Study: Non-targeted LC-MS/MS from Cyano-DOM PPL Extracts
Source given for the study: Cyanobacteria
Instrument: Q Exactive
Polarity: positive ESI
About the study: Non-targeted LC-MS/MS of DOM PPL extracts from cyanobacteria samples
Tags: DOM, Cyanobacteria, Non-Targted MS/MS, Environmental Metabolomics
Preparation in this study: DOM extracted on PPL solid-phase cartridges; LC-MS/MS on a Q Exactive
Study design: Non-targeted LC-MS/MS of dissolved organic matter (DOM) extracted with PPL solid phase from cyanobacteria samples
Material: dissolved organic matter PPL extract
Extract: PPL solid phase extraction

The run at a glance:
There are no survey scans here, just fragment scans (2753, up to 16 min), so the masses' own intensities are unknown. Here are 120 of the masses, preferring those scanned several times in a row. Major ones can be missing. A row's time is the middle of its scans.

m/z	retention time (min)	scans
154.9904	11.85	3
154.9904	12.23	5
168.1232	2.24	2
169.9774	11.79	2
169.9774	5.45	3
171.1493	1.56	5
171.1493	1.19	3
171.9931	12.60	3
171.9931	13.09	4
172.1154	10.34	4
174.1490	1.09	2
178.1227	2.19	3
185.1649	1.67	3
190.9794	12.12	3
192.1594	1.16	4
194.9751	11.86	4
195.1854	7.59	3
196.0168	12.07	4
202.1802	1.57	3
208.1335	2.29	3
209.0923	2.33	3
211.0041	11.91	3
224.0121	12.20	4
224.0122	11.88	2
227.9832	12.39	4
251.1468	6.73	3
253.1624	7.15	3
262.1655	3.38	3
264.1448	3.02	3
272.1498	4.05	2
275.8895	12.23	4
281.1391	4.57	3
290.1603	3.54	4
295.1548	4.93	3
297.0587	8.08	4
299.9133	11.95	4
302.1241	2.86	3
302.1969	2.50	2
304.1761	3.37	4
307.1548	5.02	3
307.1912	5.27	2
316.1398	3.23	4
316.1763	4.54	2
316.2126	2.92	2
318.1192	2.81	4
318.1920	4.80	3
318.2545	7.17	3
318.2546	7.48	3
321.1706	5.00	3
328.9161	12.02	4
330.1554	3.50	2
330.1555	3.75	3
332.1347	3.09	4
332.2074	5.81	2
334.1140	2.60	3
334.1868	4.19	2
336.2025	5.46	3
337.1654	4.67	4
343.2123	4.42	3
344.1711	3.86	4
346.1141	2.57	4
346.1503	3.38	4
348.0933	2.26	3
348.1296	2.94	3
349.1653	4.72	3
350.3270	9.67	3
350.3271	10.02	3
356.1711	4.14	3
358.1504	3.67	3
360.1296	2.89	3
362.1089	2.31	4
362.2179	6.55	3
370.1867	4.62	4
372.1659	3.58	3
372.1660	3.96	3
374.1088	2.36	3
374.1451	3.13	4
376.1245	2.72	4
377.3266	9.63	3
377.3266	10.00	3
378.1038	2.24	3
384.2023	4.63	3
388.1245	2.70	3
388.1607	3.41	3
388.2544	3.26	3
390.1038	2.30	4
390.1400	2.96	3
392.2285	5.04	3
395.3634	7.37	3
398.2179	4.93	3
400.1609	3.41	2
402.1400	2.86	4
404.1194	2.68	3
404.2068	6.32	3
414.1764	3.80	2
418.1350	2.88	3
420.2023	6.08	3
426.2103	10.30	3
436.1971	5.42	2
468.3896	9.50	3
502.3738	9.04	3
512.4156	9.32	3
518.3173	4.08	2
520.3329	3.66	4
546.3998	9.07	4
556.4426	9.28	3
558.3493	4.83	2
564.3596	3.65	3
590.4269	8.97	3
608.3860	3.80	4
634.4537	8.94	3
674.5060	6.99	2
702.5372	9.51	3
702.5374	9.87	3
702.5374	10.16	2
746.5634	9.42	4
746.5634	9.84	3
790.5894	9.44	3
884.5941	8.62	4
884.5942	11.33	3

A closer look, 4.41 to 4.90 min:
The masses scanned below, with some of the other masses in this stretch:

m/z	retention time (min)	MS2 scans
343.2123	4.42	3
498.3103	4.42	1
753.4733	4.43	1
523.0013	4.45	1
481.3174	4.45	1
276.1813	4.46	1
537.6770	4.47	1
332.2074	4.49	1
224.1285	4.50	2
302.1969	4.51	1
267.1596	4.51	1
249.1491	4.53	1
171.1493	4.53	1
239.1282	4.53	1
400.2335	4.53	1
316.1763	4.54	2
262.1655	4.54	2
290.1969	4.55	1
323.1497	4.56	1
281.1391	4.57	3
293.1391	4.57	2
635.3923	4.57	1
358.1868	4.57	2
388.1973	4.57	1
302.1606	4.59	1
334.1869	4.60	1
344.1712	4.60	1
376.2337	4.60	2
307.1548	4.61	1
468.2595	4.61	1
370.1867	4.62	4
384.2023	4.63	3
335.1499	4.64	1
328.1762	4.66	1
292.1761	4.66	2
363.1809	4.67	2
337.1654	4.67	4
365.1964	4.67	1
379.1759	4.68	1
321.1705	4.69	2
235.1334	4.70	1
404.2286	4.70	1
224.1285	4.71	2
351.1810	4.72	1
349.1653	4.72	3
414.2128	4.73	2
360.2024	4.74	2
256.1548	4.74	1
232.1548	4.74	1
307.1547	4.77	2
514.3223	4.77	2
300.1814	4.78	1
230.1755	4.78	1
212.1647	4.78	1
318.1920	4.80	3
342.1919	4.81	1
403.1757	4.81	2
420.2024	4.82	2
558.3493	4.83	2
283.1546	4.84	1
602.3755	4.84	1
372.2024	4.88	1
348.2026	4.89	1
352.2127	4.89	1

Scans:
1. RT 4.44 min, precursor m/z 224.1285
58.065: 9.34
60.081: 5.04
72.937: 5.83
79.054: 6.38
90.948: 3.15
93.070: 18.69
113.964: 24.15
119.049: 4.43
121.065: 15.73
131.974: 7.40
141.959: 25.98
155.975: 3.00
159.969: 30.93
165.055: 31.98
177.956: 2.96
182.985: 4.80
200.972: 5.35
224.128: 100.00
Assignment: Mass differences fit C3H9N to 165.055. The ion is C12H18NO3+. A better scan would help confirm this.

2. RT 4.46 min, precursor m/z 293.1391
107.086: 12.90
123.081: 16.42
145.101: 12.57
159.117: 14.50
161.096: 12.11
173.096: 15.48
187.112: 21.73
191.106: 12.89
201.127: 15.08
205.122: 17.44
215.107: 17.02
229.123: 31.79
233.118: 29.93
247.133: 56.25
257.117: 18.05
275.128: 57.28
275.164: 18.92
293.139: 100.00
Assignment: Assigned ions: 275.128 C16H19O4+, 247.133 C15H19O3+, 229.123 C15H17O2+. The ion is C16H21O5+. Estimated probability 1.00.

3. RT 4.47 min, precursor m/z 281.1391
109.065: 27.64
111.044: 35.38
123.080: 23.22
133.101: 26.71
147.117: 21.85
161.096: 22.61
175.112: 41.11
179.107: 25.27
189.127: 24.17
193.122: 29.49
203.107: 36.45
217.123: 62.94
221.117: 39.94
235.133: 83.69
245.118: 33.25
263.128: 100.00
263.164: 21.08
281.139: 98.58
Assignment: Peaks explained: 263.128 C15H19O4+, 235.133 C14H19O3+, 217.123 C14H17O2+. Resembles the [M+H]+ spectrum of Terrecyclic Acid (C=C1C(=O)CC2C3CCC(C(=O)O)C12CC3(C)C, m/z 249.1485); the precursor differs by +O2. So [M+H]+ of C15H20O5. The scaffold is a hypothesis.

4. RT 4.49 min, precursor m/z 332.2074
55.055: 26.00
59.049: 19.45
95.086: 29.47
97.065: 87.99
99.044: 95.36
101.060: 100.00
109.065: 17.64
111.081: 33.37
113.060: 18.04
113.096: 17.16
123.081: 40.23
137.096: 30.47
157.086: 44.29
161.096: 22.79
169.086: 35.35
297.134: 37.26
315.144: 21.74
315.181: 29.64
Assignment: Mass differences fit NH3 to 315.181. Assigned ions: 169.086 C9H13O3+, 157.086 C8H13O3+, 123.081 C8H11O+, 101.060 C5H9O2+, 99.044 C5H7O2+, 97.065 C6H9O+. Ion C16H30NO6+, likely [M+NH4]+ of C16H26O6; structure open. Estimated probability 0.87.

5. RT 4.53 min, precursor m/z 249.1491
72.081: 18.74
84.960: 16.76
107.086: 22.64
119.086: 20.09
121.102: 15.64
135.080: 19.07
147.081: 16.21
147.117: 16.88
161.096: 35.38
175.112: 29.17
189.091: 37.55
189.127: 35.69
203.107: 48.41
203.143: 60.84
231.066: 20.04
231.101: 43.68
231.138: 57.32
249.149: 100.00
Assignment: Mass differences fit H2O to 231.138, CH2O2 to 203.143, C2H6O to 203.107, C2H4O2 to 189.127. Fragments: 231.138 C15H19O2+, 203.143 C14H19O+, 203.107 C13H15O2+, 189.091 C12H13O2+. Ion C15H21O3+, likely [M+H]+ of C15H20O3; structure open. Estimated probability 0.80. Class: Prenol lipids.

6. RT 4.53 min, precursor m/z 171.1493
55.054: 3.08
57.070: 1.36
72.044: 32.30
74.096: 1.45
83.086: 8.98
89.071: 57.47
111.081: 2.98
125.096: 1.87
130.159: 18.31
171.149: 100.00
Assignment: Tentatively 3-Cyclohexyl-1,1-dimethylurea, CN(C)C(=O)NC1CCCCC1 (C9H18N2O, [M+H]+). Estimated probability 0.53.
Chance of each structure for C9H18N2O [M+H]+: 3-Cyclohexyl-1,1-dimethylurea, CN(C)C(=O)NC1CCCCC1 53% | none of these 47%

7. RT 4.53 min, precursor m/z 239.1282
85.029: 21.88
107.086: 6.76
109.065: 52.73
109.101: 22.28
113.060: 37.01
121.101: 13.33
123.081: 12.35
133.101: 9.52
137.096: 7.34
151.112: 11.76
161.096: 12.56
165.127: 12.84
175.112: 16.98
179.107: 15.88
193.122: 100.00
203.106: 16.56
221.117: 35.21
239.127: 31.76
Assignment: Fragments: 221.117 C13H17O3+, 193.122 C12H17O2+, 109.101 C8H13+, 109.065 C7H9O+. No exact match. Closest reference: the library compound, CC(C(=O)O)=C1CCC2(C)CCC(=O)C(C)C2C1=O ([M+H]+ 265.1434), shifted by -26.0157 (-C2H2). Formula C13H18O4, [M+H]+. The formula is firmer than the structure.

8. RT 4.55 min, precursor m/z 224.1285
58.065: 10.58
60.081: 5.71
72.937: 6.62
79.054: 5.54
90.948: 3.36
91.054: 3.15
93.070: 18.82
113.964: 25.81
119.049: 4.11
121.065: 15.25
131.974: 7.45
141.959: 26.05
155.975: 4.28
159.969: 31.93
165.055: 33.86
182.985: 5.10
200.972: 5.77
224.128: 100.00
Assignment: Mass differences fit C3H9N to 165.055. The ion is C12H18NO3+. A better scan would help confirm this.

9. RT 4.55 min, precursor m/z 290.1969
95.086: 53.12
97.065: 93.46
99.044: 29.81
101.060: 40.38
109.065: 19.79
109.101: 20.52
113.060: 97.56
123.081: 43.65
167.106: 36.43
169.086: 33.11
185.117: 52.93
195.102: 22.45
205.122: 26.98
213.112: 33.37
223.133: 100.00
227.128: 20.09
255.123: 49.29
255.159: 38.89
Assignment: Mass differences fit H2O + NH3 to 255.159. Fragment formulas: 223.133 C13H19O3+, 113.060 C6H9O2+. Ion C14H28NO5+, likely [M+NH4]+ of C14H24O5; structure open. Estimated probability 0.89.

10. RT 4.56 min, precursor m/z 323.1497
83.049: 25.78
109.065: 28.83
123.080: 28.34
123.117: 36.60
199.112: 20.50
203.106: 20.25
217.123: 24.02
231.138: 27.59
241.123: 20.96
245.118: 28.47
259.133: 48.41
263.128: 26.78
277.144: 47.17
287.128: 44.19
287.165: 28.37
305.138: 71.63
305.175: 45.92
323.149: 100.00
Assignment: Mass differences fit H2O to 305.138, 2 H2O to 287.128, CH2O2 to 277.144, CH2O2 + H2O to 259.133. Peaks explained: 305.138 C17H21O5+, 259.133 C16H19O3+. Ion C17H23O6+, likely [M+H]+ of C17H22O6; structure open. Estimated probability 0.83.

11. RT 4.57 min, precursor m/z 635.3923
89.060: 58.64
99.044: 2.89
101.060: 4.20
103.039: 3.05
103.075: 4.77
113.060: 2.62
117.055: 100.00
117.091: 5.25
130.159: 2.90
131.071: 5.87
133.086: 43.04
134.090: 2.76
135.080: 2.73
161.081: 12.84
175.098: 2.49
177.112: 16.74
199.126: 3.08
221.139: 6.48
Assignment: By mass alone: 117.055 C5H9O3+, 89.060 C4H9O2+. Possible markers: 89.060 (polyethylene glycol unit).

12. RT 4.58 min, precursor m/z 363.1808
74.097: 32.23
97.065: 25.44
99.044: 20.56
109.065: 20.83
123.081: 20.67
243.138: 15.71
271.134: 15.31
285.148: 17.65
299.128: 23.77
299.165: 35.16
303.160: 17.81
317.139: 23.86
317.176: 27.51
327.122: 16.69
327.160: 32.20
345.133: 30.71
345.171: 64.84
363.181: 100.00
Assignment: Assigned product ions: 345.171 C20H25O5+, 299.165 C19H23O3+. Ion C20H27O6+, likely [M+H]+ of C20H26O6; structure open. Estimated probability 0.91.

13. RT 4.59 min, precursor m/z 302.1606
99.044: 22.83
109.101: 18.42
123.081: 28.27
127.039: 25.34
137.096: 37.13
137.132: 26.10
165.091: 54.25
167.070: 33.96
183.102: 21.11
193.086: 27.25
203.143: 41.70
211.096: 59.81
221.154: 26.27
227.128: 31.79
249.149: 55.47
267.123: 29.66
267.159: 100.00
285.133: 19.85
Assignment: Mass differences fit NH3 to 285.133, H2O + NH3 to 267.123, C2H5NO2 to 227.128, C3H9NO2 to 211.096. Ion C14H24NO6+, likely [M+NH4]+ of C14H20O6; structure open. A better scan would help confirm this. Estimated probability 0.75.

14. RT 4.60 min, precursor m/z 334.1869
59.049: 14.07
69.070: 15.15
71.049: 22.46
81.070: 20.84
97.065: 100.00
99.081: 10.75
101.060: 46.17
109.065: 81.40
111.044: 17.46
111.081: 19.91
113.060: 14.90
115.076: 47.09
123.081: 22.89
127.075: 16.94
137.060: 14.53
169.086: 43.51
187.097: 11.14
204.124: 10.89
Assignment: Peaks explained: 115.076 C6H11O2+, 109.065 C7H9O+, 97.065 C6H9O+. Ion C15H28NO7+, likely [M+NH4]+ of C15H24O7; structure open. Estimated probability 0.89.

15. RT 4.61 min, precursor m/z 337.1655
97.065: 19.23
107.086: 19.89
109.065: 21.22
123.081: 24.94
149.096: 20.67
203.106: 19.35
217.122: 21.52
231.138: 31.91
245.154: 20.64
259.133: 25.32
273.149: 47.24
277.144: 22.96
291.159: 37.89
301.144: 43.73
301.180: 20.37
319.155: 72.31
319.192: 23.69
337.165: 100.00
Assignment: Mass differences fit H2O to 319.155, 2 H2O to 301.144, CH2O2 to 291.159, CH2O2 + H2O to 273.149. Ion C18H25O6+, likely [M+H]+ of C18H24O6; structure open. Estimated probability 0.83.

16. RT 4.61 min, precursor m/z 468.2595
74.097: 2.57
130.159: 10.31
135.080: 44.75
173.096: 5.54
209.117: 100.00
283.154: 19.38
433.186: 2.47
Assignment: Assigned product ions: 283.154 C15H23O5+, 209.117 C12H17O3+, 173.096 C12H13O+, 135.080 C9H11O+. [M+NH4]+ of C24H34O8, probably CC(C)(c1ccc(OCC(O)CO)cc1)c1ccc(OCC(O)COCC(O)CO)cc1. Estimated probability 0.74. Class: Benzene and substituted derivatives.
Chance of each structure for C24H34O8 [M+NH4]+: CC(C)(c1ccc(OCC(O)CO)cc1)c1ccc(OCC(O)COCC(O)CO)cc1 74% | none of these 26%

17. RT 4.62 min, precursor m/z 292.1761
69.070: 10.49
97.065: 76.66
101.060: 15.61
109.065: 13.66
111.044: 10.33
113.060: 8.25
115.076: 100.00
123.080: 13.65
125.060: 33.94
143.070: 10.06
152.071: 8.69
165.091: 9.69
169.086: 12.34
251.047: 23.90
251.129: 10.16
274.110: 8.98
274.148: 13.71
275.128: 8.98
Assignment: Assigned product ions: 125.060 C7H9O2+, 115.076 C6H11O2+, 101.060 C5H9O2+, 97.065 C6H9O+. Ion C13H26NO6+, likely [M+NH4]+ of C13H22O6; structure open. Estimated probability 0.86.

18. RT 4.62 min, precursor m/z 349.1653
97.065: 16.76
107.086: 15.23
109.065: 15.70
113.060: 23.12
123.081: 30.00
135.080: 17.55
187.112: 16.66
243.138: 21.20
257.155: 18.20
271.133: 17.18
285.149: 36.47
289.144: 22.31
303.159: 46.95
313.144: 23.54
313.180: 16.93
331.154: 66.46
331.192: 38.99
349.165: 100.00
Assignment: Mass differences fit H2O to 331.154, 2 H2O to 313.144, CH2O2 to 303.159, CH2O2 + H2O to 285.149. Assigned ions: 331.154 C19H23O5+, 303.159 C18H23O4+, 285.149 C18H21O3+, 123.081 C8H11O+. Ion C19H25O6+, likely [M+H]+ of C19H24O6; structure open. Estimated probability 0.82.

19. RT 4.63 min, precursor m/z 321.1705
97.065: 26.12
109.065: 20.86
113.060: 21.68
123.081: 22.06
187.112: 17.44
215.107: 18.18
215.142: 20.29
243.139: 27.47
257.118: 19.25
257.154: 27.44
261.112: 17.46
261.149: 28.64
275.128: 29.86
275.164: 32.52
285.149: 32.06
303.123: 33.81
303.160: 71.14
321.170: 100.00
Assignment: Mass differences fit H2O to 303.160, 2 H2O to 285.149, CH2O2 to 275.164, C2H6O to 275.128. Fragment formulas: 303.160 C18H23O4+, 285.149 C18H21O3+, 275.164 C17H23O3+. Ion C18H25O5+, likely [M+H]+ of C18H24O5; structure open. Estimated probability 0.85.

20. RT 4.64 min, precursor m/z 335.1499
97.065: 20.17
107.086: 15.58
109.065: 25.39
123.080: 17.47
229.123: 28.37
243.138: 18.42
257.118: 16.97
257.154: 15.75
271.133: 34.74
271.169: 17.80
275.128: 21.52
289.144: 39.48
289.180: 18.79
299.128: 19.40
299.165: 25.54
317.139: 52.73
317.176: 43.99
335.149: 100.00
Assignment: Assigned product ions: 317.139 C18H21O5+, 289.144 C17H21O4+, 271.133 C17H19O3+, 229.123 C15H17O2+. The ion is C18H23O6+. Estimated probability 0.99.

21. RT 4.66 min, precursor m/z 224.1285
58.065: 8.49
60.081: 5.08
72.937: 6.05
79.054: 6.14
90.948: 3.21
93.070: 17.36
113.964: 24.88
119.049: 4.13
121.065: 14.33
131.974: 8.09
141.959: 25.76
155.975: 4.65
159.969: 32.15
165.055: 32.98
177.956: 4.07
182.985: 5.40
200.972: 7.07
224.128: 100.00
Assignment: Mass differences fit C3H9N to 165.055. The ion is C12H18NO3+. A better scan would help confirm this.

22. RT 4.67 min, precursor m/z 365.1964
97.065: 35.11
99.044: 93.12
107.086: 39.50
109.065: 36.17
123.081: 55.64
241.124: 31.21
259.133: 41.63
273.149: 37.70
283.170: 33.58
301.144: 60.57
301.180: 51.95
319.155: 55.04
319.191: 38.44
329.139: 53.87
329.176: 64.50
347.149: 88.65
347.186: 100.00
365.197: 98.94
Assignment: Mass differences fit H2O to 347.186, 2 H2O to 329.176, C2H6O to 319.155, CH2O2 + H2O to 301.180. Assigned product ions: 347.186 C20H27O5+, 329.176 C20H25O4+, 99.044 C5H7O2+. Ion C20H29O6+, likely [M+H]+ of C20H28O6; structure open. Estimated probability 0.84.

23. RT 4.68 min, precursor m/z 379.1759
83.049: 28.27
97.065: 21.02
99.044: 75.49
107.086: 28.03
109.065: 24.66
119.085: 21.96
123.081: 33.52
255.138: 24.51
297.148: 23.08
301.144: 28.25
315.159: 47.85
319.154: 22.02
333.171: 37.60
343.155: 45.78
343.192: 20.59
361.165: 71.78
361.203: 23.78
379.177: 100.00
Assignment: Fragment formulas: 361.165 C20H25O6+, 343.155 C20H23O5+, 315.159 C19H23O4+, 99.044 C5H7O2+. Ion C20H27O7+, likely [M+H]+ of C20H26O7; structure open. Estimated probability 0.92.

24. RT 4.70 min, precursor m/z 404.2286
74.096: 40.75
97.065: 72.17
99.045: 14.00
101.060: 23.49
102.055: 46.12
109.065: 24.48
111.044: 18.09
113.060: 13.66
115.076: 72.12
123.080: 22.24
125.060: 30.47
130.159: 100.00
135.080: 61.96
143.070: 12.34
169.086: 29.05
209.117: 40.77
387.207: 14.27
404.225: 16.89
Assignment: The ion is C19H34NO8+. A better scan would help confirm this. Estimated probability 0.91.

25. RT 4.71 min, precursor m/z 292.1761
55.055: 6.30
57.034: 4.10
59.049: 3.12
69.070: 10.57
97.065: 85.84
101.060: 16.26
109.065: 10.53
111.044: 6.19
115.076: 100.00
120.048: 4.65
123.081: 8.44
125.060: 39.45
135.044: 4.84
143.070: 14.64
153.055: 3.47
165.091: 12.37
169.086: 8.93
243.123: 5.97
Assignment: Ion C13H26NO6+, likely [M+NH4]+ of C13H22O6; structure open. Estimated probability 0.87.

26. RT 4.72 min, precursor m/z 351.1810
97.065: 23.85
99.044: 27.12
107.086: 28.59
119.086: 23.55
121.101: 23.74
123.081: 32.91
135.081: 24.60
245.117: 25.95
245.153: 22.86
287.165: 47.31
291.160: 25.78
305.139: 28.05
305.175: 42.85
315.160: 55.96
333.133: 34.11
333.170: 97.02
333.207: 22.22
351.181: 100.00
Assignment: Mass differences fit H2O to 333.170, 2 H2O to 315.160, CH2O2 to 305.175, CH2O2 + H2O to 287.165. Assigned product ions: 333.170 C19H25O5+, 315.160 C19H23O4+, 305.175 C18H25O4+, 287.165 C18H23O3+, 123.081 C8H11O+, 107.086 C8H11+. Ion C19H27O6+, likely [M+H]+ of C19H26O6; structure open. Estimated probability 0.74.

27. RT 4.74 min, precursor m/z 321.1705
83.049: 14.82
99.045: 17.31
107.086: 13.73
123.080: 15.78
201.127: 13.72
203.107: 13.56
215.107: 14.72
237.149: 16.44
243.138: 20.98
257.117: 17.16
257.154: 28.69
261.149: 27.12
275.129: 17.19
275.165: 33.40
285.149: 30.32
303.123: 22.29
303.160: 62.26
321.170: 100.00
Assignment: Peaks explained: 303.160 C18H23O4+, 285.149 C18H21O3+, 275.165 C17H23O3+. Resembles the [M+H-H2O]+ spectrum of artemisinin (CC1CCC2C(C)C(=O)OC3OC4(C)CCC1C32OO4, m/z 265.1434); the precursor differs by +C3H4O. That gives C18H25O5+. The link is tentative.

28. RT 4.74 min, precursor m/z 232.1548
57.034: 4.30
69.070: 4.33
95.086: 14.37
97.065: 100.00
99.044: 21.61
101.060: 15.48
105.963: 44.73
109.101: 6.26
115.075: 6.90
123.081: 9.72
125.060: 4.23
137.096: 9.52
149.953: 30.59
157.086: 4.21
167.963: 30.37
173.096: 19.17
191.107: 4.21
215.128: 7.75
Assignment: Assigned ions: 101.060 C5H9O2+, 99.044 C5H7O2+, 97.065 C6H9O+, 95.086 C7H11+. Ion C11H22NO4+, likely [M+NH4]+ of C11H18O4; structure open. Estimated probability 0.82.

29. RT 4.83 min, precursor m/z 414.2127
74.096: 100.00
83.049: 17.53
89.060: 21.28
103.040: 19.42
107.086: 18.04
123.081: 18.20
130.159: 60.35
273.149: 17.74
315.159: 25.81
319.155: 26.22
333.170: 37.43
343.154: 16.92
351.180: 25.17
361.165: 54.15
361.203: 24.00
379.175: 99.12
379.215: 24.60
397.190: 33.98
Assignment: Fragment formulas: 379.175 C20H27O7+, 361.165 C20H25O6+. The ion is C20H32NO8+. Estimated probability 0.98.

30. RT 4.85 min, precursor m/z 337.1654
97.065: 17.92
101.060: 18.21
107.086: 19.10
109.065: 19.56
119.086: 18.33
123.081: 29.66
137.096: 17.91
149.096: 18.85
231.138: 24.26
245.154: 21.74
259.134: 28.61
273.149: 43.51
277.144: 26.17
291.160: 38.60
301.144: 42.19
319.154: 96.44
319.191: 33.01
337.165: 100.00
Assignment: Mass differences fit H2O to 319.154, 2 H2O to 301.144, CH2O2 to 291.160, CH2O2 + H2O to 273.149. Peaks explained: 319.154 C18H23O5+, 301.144 C18H21O4+, 291.160 C17H23O4+, 273.149 C17H21O3+. Ion C18H25O6+, likely [M+H]+ of C18H24O6; structure open. Estimated probability 0.84.

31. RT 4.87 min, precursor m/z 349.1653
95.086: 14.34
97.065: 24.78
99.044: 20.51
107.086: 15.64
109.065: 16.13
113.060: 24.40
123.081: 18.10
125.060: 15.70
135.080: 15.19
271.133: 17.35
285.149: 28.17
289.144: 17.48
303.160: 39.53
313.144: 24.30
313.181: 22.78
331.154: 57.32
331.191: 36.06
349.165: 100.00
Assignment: Mass differences fit H2O to 331.154, 2 H2O to 313.144, CH2O2 to 303.160, CH2O2 + H2O to 285.149. Assigned ions: 331.154 C19H23O5+, 303.160 C18H23O4+, 285.149 C18H21O3+, 97.065 C6H9O+. Ion C19H25O6+, likely [M+H]+ of C19H24O6; structure open. Estimated probability 0.81.

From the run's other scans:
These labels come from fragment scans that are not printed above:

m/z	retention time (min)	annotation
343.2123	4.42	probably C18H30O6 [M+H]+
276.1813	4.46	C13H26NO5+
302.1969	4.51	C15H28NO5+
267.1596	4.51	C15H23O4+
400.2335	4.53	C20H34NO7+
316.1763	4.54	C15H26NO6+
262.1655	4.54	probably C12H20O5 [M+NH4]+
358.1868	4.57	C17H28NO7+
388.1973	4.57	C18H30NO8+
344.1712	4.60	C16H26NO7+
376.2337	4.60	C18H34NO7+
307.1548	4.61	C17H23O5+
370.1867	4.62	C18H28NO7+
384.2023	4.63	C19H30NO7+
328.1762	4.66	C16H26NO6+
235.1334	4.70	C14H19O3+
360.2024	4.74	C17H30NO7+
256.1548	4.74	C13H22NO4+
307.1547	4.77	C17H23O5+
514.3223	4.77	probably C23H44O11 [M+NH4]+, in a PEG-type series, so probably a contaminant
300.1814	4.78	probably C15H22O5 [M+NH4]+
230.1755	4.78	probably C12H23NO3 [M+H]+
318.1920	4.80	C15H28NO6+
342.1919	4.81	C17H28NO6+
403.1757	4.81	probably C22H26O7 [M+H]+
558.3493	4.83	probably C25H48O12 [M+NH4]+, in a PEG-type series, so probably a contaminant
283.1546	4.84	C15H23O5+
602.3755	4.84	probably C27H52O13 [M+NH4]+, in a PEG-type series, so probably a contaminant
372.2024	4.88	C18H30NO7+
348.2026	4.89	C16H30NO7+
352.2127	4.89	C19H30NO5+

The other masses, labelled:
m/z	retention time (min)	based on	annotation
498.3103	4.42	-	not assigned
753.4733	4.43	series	probably a PEG-type polymer or detergent, one of a series with steps of C2H4O
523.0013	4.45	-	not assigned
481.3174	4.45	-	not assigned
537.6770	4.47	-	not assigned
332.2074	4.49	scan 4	probably C16H26O6 [M+NH4]+
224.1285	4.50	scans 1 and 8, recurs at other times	probably C12H18NO3+ (perhaps background, or a peak's tail)
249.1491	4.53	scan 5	probably C15H20O3 [M+H]+
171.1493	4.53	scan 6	tentatively 3-Cyclohexyl-1,1-dimethylurea, C9H18N2O [M+H]+
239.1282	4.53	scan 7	probably C13H18O4 [M+H]+
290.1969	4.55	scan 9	probably C14H24O5 [M+NH4]+
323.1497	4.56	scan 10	probably C17H22O6 [M+H]+
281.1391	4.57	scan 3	probably C15H20O5 [M+H]+
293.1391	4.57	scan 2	C16H21O5+
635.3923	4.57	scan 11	not assigned
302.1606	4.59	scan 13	probably C14H20O6 [M+NH4]+
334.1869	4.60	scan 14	probably C15H24O7 [M+NH4]+
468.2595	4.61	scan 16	likely CC(C)(c1ccc(OCC(O)CO)cc1)c1ccc(OCC(O)COCC(O)CO)cc1, C24H34O8 [M+NH4]+, usually a lab contaminant
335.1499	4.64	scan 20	C18H23O6+
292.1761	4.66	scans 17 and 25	probably C13H22O6 [M+NH4]+
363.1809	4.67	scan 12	probably C20H26O6 [M+H]+
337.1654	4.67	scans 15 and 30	probably C18H24O6 [M+H]+
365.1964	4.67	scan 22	probably C20H28O6 [M+H]+
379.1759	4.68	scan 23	probably C20H26O7 [M+H]+
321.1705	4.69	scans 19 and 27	probably C18H24O5 [M+H]+
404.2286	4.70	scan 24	probably C19H34NO8+
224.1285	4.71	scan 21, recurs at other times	probably C12H18NO3+ (perhaps background, or a peak's tail)
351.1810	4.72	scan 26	probably C19H26O6 [M+H]+
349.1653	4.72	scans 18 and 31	probably C19H24O6 [M+H]+
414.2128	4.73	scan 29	C20H32NO8+
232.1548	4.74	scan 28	probably C11H18O4 [M+NH4]+
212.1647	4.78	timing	probably [M+H-H2O]+ of the molecule that gives 230.1755 (C12H23NO3)
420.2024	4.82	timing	probably [M+NH4]+ of the molecule that gives 403.1757 (C22H26O7)

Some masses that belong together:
- At 4.78 min, 2 masses probably come from one molecule, C12H23NO3: 230.1755 [M+H]+ and 212.1647 [M+H-H2O]+.
- At 4.81 min, 2 masses probably come from one molecule, C22H26O7: 403.1757 [M+H]+ and 420.2024 [M+NH4]+.